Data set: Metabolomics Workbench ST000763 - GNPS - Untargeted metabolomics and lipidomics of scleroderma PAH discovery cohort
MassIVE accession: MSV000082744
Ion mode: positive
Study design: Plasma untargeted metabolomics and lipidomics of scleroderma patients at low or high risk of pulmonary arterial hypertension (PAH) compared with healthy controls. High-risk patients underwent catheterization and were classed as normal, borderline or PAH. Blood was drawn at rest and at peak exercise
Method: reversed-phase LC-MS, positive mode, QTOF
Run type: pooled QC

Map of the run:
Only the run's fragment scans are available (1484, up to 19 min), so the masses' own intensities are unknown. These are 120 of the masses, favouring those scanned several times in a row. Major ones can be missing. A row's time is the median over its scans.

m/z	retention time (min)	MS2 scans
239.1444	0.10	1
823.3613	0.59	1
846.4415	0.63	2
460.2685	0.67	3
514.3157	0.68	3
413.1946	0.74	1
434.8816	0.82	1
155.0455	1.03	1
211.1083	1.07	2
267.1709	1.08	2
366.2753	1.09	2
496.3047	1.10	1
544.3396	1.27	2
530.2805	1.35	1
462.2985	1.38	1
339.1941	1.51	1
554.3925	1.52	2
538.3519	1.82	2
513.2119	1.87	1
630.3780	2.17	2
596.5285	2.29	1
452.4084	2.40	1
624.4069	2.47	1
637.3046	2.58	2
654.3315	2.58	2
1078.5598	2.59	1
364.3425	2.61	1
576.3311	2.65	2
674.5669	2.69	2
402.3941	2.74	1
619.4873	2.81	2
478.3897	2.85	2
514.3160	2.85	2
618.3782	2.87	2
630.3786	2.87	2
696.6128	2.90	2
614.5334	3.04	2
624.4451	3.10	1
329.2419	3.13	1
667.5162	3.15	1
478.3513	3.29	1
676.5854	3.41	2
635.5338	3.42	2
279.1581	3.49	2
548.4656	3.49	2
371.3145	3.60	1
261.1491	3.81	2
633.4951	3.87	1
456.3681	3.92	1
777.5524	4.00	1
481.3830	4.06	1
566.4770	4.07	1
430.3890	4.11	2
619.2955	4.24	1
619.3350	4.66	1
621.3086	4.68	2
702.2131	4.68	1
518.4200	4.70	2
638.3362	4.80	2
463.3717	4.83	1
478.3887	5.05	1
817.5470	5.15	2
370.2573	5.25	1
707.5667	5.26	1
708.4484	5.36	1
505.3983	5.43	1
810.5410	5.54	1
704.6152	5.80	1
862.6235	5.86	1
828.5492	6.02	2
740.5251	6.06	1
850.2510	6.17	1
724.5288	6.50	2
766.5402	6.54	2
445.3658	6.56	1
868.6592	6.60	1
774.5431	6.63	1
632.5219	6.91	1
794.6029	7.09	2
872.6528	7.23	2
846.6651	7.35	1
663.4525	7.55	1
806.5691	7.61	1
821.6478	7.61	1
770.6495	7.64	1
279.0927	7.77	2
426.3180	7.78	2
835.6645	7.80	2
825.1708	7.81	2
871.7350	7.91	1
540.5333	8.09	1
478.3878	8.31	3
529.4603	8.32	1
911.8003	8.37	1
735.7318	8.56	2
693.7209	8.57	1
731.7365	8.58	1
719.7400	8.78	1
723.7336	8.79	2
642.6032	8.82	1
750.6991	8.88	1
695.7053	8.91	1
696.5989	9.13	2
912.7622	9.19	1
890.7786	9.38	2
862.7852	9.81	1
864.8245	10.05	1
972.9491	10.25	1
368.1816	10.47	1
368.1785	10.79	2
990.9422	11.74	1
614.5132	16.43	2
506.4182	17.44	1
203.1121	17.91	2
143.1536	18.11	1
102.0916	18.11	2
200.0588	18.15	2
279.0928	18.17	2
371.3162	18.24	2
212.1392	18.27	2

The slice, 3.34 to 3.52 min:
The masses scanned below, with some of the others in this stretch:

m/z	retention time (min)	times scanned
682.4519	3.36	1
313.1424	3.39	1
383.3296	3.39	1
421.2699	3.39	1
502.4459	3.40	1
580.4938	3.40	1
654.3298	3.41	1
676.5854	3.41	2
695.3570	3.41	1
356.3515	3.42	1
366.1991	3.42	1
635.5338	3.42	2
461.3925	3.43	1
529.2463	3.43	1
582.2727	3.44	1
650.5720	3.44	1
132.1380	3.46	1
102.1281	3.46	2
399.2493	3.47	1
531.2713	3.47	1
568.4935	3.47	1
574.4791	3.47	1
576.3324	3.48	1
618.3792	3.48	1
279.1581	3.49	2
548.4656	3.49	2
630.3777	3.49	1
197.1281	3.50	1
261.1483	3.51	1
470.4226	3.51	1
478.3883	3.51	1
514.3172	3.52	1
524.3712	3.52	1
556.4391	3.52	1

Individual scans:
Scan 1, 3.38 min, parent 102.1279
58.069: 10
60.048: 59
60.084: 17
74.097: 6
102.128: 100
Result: Ion C6H16N+, likely [M+H]+ of C6H15N; structure open.

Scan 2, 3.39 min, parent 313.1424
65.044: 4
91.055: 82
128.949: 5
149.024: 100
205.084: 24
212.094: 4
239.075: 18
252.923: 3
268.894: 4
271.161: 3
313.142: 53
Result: [M+H]+ of C19H20O4; probably Benzyl butyl phthalate, CCCCOC(=O)c1ccccc1C(=O)OCc1ccccc1 or a near isomer. (p = 0.79). Class: Benzene and substituted derivatives. A better scan would help confirm this.
Peaks:
  m/z 91.055 C7H7+
  m/z 149.024 C8H5O3+
  m/z 313.142 precursor

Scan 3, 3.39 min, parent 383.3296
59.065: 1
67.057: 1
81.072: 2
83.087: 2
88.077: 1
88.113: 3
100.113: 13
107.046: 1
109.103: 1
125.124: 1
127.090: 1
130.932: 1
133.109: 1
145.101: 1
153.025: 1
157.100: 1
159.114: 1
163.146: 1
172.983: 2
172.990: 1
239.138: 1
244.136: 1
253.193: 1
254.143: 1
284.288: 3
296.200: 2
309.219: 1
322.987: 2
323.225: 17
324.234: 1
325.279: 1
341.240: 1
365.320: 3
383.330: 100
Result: Ion formula probably C27H43O+. This spectrum alone may not be enough to confirm it.

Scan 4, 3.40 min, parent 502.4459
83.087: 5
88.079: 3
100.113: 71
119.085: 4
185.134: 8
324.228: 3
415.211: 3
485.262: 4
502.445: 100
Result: Low-mass fragments fit 100.113 C6H14N+. Ranked ion formulas (unconfirmed): C29H60NO5+ 0.44. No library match.

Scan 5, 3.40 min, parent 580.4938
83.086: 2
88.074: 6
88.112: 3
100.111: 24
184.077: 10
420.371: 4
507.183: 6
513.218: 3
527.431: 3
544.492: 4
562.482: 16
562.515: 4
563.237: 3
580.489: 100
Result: Losses from the precursor: H2O to 562.482. Low-mass fragments fit 100.111 C6H14N+, 88.112 C5H14N+, 83.086 C6H11+. No formula scored well. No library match.

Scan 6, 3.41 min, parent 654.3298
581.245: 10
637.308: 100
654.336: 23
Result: [M+NH4]+ of C33H50O8P2; best candidate, uncertain: CC(C)(C)c1ccc(OP2(=O)OCC3(CO2)COP(=O)(Oc2ccc(C(C)(C)C)cc2C(C)(C)C)OC3)c(C(C)(C)C)c1. A better scan would help confirm this. (p = 0.57).
Candidates for C33H50O8P2 [M+NH4]+, with the chance of each:
  CC(C)(C)c1ccc(OP2(=O)OCC3(CO2)COP(=O)(Oc2ccc(C(C)(C)C)cc2C(C)(C)C)OC3)c(C(C)(C)C)c1, p=0.57
  none of these, p=0.43
Peaks:
  m/z 581.245 C29H43O8P2+ (C4H11N lost)
  m/z 637.308 C33H51O8P2+ (NH3 lost)
  m/z 654.336 precursor

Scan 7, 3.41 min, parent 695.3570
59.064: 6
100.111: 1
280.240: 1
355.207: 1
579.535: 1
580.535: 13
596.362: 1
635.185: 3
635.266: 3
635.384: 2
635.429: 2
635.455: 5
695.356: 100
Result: Ion formula probably C35H57N2O8P2+. This ion alone may not settle the call.

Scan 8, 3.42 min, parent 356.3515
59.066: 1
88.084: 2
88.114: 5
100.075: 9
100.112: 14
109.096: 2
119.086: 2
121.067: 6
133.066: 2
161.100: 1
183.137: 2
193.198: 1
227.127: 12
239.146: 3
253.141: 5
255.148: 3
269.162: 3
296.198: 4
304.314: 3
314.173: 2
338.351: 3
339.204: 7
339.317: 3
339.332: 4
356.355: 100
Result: Low-mass fragments fit 119.086 C9H11+, 100.112 C6H14N+. No formula scored well. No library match.

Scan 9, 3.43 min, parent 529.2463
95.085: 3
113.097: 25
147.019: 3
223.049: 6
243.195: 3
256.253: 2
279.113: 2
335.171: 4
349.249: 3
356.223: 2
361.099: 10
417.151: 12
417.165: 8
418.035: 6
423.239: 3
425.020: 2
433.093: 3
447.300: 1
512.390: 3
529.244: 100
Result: Low-mass fragments fit 113.097 C7H13O+, 95.085 C7H11+. No formula scored well. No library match.

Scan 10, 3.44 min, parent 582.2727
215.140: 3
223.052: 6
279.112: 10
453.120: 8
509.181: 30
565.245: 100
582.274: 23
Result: Ion formula probably C29H46NO7P2+. (p = 0.59).
Peaks:
  m/z 223.052 C11H12O3P+
  m/z 279.112 C8H25O6P2+
  m/z 453.120 C21H27O7P2+
  m/z 565.245 C29H43O7P2+ (NH3 lost)
  m/z 582.274 precursor

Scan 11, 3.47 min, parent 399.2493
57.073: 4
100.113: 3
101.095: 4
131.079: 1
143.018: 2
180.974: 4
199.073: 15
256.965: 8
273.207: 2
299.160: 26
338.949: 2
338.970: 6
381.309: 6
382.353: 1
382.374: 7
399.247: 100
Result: Likely Tri(butoxyethyl)phosphate, CCCCOCCOP(=O)(OCCOCCCC)OCCOCCCC (C18H39O7P, [M+H]+). (p = 0.85). Class: Organic phosphoric acids and derivatives. A better scan would help confirm this.
Candidates for C18H39O7P [M+H]+, with the chance of each:
  Tri(butoxyethyl)phosphate, CCCCOCCOP(=O)(OCCOCCCC)OCCOCCCC, p=0.85
  none of these, p=0.15
Peaks:
  m/z 199.073 C6H16O5P+
  m/z 273.207 C15H29O4+
  m/z 299.160 C12H28O6P+
  m/z 399.247 precursor

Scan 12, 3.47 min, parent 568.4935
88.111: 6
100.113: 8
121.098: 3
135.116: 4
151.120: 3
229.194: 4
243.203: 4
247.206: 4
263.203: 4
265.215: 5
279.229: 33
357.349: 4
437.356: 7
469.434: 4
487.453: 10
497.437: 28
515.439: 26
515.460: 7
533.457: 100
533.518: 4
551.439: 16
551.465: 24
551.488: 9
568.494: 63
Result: Ion C34H66NO5+, likely [M+NH4]+ of C34H62O5; structure open. (p = 0.86).
Peaks:
  m/z 265.215 C17H29O2+
  m/z 487.453 C33H59O2+
  m/z 497.437 C34H57O2+
  m/z 533.457 C34H61O4+ (H2O + NH3 lost)
  m/z 551.465 C34H63O5+ (NH3 lost)
  m/z 568.494 precursor

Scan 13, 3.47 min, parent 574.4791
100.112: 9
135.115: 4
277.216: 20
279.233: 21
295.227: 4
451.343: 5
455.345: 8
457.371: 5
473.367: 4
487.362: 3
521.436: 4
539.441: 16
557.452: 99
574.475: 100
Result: Losses from the precursor: NH3 to 557.452, H2O + NH3 to 539.441. Low-mass fragments fit 100.112 C6H14N+. Ranked ion formulas (unconfirmed): C34H65NNaO4+ 0.21. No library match.

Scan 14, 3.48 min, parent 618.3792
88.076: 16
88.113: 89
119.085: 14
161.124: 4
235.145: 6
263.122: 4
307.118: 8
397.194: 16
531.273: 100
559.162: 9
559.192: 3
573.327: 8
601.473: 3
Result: Low-mass fragments fit 119.085 C9H11+, 88.113 C5H14N+, 88.076 C4H10NO+. No formula scored well. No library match.

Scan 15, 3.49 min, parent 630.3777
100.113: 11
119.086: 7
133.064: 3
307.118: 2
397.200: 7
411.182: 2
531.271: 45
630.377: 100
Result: Low-mass fragments fit 119.086 C9H11+, 100.113 C6H14N+. Ranked ion formulas (unconfirmed): C39H52NO6+ 0.16; C32H57NO9P+ 0.16. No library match.

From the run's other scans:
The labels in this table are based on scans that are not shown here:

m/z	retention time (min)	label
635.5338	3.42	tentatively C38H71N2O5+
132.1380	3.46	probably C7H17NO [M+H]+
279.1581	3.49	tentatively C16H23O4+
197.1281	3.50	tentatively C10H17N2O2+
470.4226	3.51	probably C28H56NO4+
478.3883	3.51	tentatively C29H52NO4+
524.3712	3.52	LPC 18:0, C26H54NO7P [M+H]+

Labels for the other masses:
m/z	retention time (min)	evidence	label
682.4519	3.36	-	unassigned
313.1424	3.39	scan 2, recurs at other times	likely Benzyl butyl phthalate or an isomer, C19H20O4 [M+H]+, usually a lab contaminant (perhaps background, or a peak's tail)
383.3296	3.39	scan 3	tentatively C27H43O+
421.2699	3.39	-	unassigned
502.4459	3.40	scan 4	unassigned
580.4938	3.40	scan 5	unassigned
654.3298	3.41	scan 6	tentatively CC(C)(C)c1ccc(OP2(=O)OCC3(CO2)COP(=O)(Oc2ccc(C(C)(C)C)cc2C(C)(C)C)OC3)c(C(C)(C)C)c1, C33H50O8P2 [M+NH4]+, usually a lab contaminant
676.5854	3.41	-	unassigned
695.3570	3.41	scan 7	tentatively C35H57N2O8P2+
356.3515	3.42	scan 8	unassigned
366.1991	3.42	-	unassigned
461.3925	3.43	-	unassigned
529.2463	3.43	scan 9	unassigned
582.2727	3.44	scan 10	tentatively C29H46NO7P2+
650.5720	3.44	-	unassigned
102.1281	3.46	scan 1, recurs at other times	probably C6H15N [M+H]+ (perhaps background, or a peak's tail)
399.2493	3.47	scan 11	likely Tri(butoxyethyl)phosphate, C18H39O7P [M+H]+, usually a lab contaminant
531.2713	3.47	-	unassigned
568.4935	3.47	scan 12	probably C34H62O5 [M+NH4]+
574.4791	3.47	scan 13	unassigned
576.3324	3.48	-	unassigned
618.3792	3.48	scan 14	unassigned
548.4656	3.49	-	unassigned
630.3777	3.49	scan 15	unassigned
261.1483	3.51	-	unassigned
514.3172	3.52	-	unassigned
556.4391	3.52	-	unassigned